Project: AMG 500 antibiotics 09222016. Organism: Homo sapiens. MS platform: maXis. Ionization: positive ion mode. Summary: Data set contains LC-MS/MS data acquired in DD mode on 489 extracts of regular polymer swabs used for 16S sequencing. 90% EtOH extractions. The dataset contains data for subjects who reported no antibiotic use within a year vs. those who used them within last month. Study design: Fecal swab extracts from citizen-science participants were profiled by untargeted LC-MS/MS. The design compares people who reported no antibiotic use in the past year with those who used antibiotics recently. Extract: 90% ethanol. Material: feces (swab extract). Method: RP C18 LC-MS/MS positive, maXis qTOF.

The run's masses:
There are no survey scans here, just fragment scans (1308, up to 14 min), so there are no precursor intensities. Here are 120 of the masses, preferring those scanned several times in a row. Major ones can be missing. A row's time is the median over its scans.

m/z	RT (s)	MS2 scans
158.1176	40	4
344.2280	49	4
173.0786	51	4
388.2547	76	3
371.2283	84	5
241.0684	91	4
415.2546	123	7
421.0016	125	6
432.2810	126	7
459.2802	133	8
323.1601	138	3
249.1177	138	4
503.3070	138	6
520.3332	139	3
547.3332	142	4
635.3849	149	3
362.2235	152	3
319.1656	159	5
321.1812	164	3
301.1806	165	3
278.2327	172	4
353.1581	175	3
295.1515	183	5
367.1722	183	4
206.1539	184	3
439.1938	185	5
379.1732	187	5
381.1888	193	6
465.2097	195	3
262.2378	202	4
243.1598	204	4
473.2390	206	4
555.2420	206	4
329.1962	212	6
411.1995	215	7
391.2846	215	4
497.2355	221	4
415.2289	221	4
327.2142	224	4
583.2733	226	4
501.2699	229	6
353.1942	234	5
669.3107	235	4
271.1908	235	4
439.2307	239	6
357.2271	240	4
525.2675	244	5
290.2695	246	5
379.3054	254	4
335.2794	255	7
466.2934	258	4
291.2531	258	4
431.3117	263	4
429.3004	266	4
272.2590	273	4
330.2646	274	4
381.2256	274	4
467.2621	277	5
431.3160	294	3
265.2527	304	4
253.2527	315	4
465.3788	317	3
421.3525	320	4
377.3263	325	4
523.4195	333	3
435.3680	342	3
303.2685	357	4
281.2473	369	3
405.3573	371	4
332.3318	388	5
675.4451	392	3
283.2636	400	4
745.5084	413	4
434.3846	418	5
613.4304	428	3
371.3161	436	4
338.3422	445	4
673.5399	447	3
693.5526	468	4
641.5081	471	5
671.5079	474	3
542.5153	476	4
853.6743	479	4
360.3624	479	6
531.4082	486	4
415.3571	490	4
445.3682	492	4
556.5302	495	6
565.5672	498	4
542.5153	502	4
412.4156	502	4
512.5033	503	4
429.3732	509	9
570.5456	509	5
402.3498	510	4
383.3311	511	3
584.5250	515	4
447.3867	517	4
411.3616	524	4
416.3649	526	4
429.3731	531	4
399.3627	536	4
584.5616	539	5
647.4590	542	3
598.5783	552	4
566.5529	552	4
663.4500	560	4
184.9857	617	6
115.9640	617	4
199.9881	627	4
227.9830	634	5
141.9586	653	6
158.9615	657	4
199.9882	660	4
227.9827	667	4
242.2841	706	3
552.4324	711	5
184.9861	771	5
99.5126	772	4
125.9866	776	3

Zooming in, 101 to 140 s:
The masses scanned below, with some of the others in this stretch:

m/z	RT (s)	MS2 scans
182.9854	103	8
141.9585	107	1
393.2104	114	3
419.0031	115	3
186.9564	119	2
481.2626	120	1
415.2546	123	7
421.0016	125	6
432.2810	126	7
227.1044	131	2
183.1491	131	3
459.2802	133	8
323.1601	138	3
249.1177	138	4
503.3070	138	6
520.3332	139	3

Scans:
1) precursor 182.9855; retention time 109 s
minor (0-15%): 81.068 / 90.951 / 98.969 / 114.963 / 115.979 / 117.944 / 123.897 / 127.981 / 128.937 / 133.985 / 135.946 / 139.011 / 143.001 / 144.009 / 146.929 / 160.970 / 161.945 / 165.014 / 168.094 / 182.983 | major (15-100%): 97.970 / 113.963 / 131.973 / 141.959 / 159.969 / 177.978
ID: Reads as inorganic or metal-containing ion.

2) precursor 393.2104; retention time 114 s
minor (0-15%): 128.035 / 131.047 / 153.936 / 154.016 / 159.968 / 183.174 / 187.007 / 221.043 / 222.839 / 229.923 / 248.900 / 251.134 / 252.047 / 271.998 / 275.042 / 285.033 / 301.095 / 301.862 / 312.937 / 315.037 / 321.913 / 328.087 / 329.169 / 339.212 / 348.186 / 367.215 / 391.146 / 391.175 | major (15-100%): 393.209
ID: Ion formula probably C16H34NaO9+. This ion alone may not settle the call.

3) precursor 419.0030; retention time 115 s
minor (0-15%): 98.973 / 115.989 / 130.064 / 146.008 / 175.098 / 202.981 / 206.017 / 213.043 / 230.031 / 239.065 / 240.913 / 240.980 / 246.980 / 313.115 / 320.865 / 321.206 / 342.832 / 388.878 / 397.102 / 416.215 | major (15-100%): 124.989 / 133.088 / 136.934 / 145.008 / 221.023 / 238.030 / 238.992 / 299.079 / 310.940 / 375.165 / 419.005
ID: Fragments with one fitting formula: 130.064 C9H8N+. Commonly read as 130.064 (indole methylene), though other structures fit. Tentative formulas, best first: C12H17ClKN4O4S2+ 0.28.

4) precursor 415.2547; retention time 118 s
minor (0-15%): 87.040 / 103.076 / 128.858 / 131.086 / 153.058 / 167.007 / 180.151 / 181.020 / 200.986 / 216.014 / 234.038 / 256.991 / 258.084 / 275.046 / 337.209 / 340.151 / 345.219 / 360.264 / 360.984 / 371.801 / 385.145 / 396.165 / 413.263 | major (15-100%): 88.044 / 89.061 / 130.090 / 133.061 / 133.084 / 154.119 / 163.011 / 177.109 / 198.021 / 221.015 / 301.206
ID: Ion formula C18H39O10+; adduct and structure open. A better scan would help confirm this. Some main peaks are unassigned, so the spectrum may be mixed.

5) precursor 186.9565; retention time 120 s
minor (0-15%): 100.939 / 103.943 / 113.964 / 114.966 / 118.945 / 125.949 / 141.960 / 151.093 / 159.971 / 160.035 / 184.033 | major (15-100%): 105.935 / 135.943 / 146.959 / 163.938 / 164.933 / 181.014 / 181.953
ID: Reads as inorganic or metal-containing ion. A better scan would help confirm this.

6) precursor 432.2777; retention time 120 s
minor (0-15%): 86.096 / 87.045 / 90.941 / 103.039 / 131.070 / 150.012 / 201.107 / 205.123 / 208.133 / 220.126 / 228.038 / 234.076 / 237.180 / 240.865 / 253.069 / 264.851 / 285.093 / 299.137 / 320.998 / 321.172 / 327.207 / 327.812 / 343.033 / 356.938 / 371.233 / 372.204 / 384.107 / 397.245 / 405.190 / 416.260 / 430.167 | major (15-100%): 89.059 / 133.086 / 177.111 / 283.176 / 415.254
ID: Ion formula probably C18H42NO10+. A better scan would help confirm this.
Annotated peaks:
  86.096 = C5H12N+
  89.059 = C4H9O2+
  103.039 = C4H7O3+
  131.070 = C6H11O3+
  133.086 = C6H13O3+
  177.111 = C8H17O4+
  208.133 = C12H18NO2+
  283.176 = C12H27O7+
  397.245 = C18H37O9+ (loss of H2O + NH3)
  415.254 = C18H39O10+ (loss of NH3)

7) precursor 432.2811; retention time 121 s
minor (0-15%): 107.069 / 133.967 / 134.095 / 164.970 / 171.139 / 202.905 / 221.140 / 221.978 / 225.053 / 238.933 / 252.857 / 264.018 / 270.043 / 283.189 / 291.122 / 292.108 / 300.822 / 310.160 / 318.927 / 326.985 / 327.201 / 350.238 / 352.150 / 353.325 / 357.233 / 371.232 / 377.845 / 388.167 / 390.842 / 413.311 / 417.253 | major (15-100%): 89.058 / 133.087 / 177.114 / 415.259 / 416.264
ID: Ion formula probably C18H42NO10+.
Annotated peaks:
  107.069 = C4H11O3+
  133.087 = C6H13O3+
  177.114 = C11H15NO+•
  283.189 = C16H27O4+
  327.201 = C14H31O8+

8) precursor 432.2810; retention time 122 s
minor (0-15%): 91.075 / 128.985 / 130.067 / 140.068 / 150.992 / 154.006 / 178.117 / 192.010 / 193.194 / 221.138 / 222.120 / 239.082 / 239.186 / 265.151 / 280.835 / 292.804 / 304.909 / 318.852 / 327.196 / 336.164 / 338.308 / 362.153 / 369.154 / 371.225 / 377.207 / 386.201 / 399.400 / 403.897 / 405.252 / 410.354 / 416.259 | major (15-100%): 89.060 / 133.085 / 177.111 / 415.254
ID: [M+NH4]+ of C18H38O10, probably Nonaethylene glycol, OCCOCCOCCOCCOCCOCCOCCOCCOCCO. Likely class: Organooxygen compounds.
Annotated peaks:
  89.060 = C4H9O2+
  91.075 = C4H11O2+
  133.085 = C6H13O3+
  177.111 = C8H17O4+
  193.194 = C14H25+
  221.138 = C10H21O5+
  415.254 = C18H39O10+ (loss of NH3)
Structure candidates for C18H38O10 [M+NH4]+, most likely first:
  Nonaethylene glycol, OCCOCCOCCOCCOCCOCCOCCOCCOCCO (0.80)
  none of these (0.20)

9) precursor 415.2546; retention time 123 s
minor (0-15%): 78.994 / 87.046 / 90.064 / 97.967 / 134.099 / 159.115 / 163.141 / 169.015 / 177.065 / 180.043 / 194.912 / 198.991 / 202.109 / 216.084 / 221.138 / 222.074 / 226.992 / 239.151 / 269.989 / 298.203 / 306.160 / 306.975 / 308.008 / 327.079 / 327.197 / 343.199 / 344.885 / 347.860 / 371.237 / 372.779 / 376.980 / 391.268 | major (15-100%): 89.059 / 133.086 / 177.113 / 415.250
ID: Comes out with scan 8, and together they fit one molecule, C18H38O10, as [M+NH4]+ there and [M+H]+ here. [M+H]+ of C18H38O10, probably Nonaethylene glycol, OCCOCCOCCOCCOCCOCCOCCOCCOCCO. A better scan would help confirm this.
Annotated peaks:
  89.059 = C4H9O2+
  133.086 = C6H13O3+
  221.138 = C10H21O5+
  415.250 = C18H39O10+ (precursor)
Structure candidates for C18H38O10 [M+H]+, most likely first:
  Nonaethylene glycol, OCCOCCOCCOCCOCCOCCOCCOCCOCCO (0.77)
  OCCOCCOCCOCC(COCCO)COCCOCCOCCO (0.04)
  COCOCOCCCOCOCCCOCOCCCOCCOCCO (0.03)
  none of these (0.16)

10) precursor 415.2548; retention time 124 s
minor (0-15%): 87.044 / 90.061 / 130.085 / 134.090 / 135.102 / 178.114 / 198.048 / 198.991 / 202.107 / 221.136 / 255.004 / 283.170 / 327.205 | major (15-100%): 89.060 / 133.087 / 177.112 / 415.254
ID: Comes out with scan 8, and together they fit one molecule, C18H38O10, as [M+NH4]+ there and [M+H]+ here. [M+H]+ of C18H38O10, probably Nonaethylene glycol, OCCOCCOCCOCCOCCOCCOCCOCCOCCO. Likely class: Organooxygen compounds. A better scan would help confirm this.
Annotated peaks:
  87.044 = C4H7O2+
  89.060 = C4H9O2+
  133.087 = C6H13O3+
  177.112 = C8H17O4+
  415.254 = C18H39O10+ (precursor)
Structure candidates for C18H38O10 [M+H]+, most likely first:
  Nonaethylene glycol, OCCOCCOCCOCCOCCOCCOCCOCCOCCO (0.90)
  none of these (0.10)

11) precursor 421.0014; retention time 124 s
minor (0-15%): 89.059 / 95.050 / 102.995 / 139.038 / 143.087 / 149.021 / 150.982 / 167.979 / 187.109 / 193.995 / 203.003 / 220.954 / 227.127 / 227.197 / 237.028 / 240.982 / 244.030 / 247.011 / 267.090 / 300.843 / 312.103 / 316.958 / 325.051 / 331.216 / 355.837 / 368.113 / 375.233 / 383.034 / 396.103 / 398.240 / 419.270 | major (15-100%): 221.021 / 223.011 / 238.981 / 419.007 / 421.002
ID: Fragments with one fitting formula: 95.050 C6H7O+, 89.059 C4H9O2+.

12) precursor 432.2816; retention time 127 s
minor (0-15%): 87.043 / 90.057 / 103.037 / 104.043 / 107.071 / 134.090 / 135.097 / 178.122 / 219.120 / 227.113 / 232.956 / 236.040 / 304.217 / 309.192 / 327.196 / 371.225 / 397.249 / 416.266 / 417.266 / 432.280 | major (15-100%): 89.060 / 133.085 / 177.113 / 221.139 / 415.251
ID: [M+NH4]+ of C18H38O10, probably Nonaethylene glycol, OCCOCCOCCOCCOCCOCCOCCOCCOCCO. Likely class: Organooxygen compounds.
Annotated peaks:
  87.043 = C4H7O2+
  89.060 = C4H9O2+
  107.071 = C4H11O3+
  133.085 = C6H13O3+
  177.113 = C8H17O4+
  221.139 = C10H21O5+
  227.113 = C8H19O7+
  371.225 = C16H35O9+ (loss of C2H7NO)
  415.251 = C18H39O10+ (loss of NH3)
  432.280 = C18H42NO10+ (precursor)
Structure candidates for C18H38O10 [M+NH4]+, most likely first:
  Nonaethylene glycol, OCCOCCOCCOCCOCCOCCOCCOCCOCCO (0.84)
  none of these (0.16)

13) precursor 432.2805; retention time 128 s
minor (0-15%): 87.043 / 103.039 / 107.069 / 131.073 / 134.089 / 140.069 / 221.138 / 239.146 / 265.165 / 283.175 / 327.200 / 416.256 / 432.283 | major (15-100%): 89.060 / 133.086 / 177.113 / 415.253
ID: [M+NH4]+ of C18H38O10, probably Nonaethylene glycol, OCCOCCOCCOCCOCCOCCOCCOCCOCCO. Likely class: Organooxygen compounds.
Annotated peaks:
  87.043 = C4H7O2+
  89.060 = C4H9O2+
  103.039 = C4H7O3+
  133.086 = C6H13O3+
  177.113 = C8H17O4+
  221.138 = C10H21O5+
  327.200 = C14H31O8+
  415.253 = C18H39O10+ (loss of NH3)
  432.283 = C18H42NO10+ (precursor)
Structure candidates for C18H38O10 [M+NH4]+, most likely first:
  Nonaethylene glycol, OCCOCCOCCOCCOCCOCCOCCOCCOCCO (0.85)
  none of these (0.15)

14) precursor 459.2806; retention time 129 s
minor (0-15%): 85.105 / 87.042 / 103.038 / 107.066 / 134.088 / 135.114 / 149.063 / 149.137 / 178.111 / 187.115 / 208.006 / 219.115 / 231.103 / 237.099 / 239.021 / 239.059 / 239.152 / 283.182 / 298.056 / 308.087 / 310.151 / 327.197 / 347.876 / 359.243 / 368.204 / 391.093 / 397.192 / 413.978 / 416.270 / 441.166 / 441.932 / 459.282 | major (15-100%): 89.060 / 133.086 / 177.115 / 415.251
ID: [M+H]+ of C20H42O11, probably decaethylene glycol, OCCOCCOCCOCCOCCOCCOCCOCCOCCOCCO.
Annotated peaks:
  89.060 = C4H9O2+
  103.038 = C4H7O3+
  133.086 = C6H13O3+
  219.115 = C17H15+
  359.243 = C19H35O6+
  415.251 = C18H39O10+ (loss of C2H4O)
  459.282 = C20H43O11+ (precursor)
Structure candidates for C20H42O11 [M+H]+, most likely first:
  decaethylene glycol, OCCOCCOCCOCCOCCOCCOCCOCCOCCOCCO (0.79)
  none of these (0.21)

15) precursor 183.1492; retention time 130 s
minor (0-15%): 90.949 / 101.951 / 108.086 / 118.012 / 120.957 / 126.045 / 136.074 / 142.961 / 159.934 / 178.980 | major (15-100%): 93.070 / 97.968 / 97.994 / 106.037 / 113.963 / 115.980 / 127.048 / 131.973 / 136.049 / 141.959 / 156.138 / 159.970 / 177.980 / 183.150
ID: Reads as inorganic or metal-containing ion.

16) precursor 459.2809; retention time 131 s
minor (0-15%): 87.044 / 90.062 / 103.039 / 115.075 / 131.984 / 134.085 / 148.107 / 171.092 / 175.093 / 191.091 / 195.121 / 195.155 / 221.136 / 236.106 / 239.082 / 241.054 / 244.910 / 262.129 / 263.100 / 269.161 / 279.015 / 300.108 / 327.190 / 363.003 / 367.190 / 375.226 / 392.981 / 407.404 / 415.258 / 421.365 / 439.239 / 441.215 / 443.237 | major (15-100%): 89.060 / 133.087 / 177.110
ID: [M+H]+ of C20H42O11, probably decaethylene glycol, OCCOCCOCCOCCOCCOCCOCCOCCOCCOCCO.
Annotated peaks:
  87.044 = C4H7O2+
  89.060 = C4H9O2+
  103.039 = C4H7O3+
  115.075 = C6H11O2+
  133.087 = C6H13O3+
  191.091 = C8H15O5+
Structure candidates for C20H42O11 [M+H]+, most likely first:
  decaethylene glycol, OCCOCCOCCOCCOCCOCCOCCOCCOCCOCCO (0.82)
  none of these (0.18)

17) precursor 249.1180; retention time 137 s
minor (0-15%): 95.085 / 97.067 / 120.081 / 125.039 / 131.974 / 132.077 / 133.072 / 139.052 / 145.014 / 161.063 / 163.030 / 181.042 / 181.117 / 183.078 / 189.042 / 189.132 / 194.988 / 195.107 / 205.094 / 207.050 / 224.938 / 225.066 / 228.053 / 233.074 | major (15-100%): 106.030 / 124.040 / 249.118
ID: Fragments with one fitting formula: 120.081 C8H10N+.

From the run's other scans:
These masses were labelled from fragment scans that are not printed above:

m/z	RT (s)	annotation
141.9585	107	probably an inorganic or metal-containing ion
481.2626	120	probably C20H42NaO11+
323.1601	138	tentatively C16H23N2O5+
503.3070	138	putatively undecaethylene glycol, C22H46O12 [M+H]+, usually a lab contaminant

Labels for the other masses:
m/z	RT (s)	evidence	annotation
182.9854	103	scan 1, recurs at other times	probably an inorganic or metal-containing ion (perhaps background, or a peak's tail)
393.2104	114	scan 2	tentatively C16H34NaO9+
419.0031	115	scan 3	unlabelled
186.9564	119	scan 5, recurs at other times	probably an inorganic or metal-containing ion (perhaps background, or a peak's tail)
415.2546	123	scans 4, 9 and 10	likely Nonaethylene glycol, C18H38O10 [M+H]+, usually a lab contaminant
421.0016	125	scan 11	unlabelled
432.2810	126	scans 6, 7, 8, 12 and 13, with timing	probably [M+NH4]+ of the molecule that gives 415.2546 (likely Nonaethylene glycol), usually a lab contaminant
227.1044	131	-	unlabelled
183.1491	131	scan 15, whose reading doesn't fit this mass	unlabelled
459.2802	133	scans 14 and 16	likely decaethylene glycol, C20H42O11 [M+H]+, usually a lab contaminant
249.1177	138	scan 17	unlabelled
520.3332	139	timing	probably [M+NH4]+ of the molecule that gives 503.3070 (putatively undecaethylene glycol), usually a lab contaminant

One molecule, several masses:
- At 123 s, 2 masses probably come from one molecule, likely Nonaethylene glycol (C18H38O10), usually a lab contaminant: 415.2546 [M+H]+ and 432.2810 [M+NH4]+.
- At 138 s, 2 masses probably come from one molecule, putatively undecaethylene glycol (C22H46O12), usually a lab contaminant: 503.3070 [M+H]+ and 520.3332 [M+NH4]+.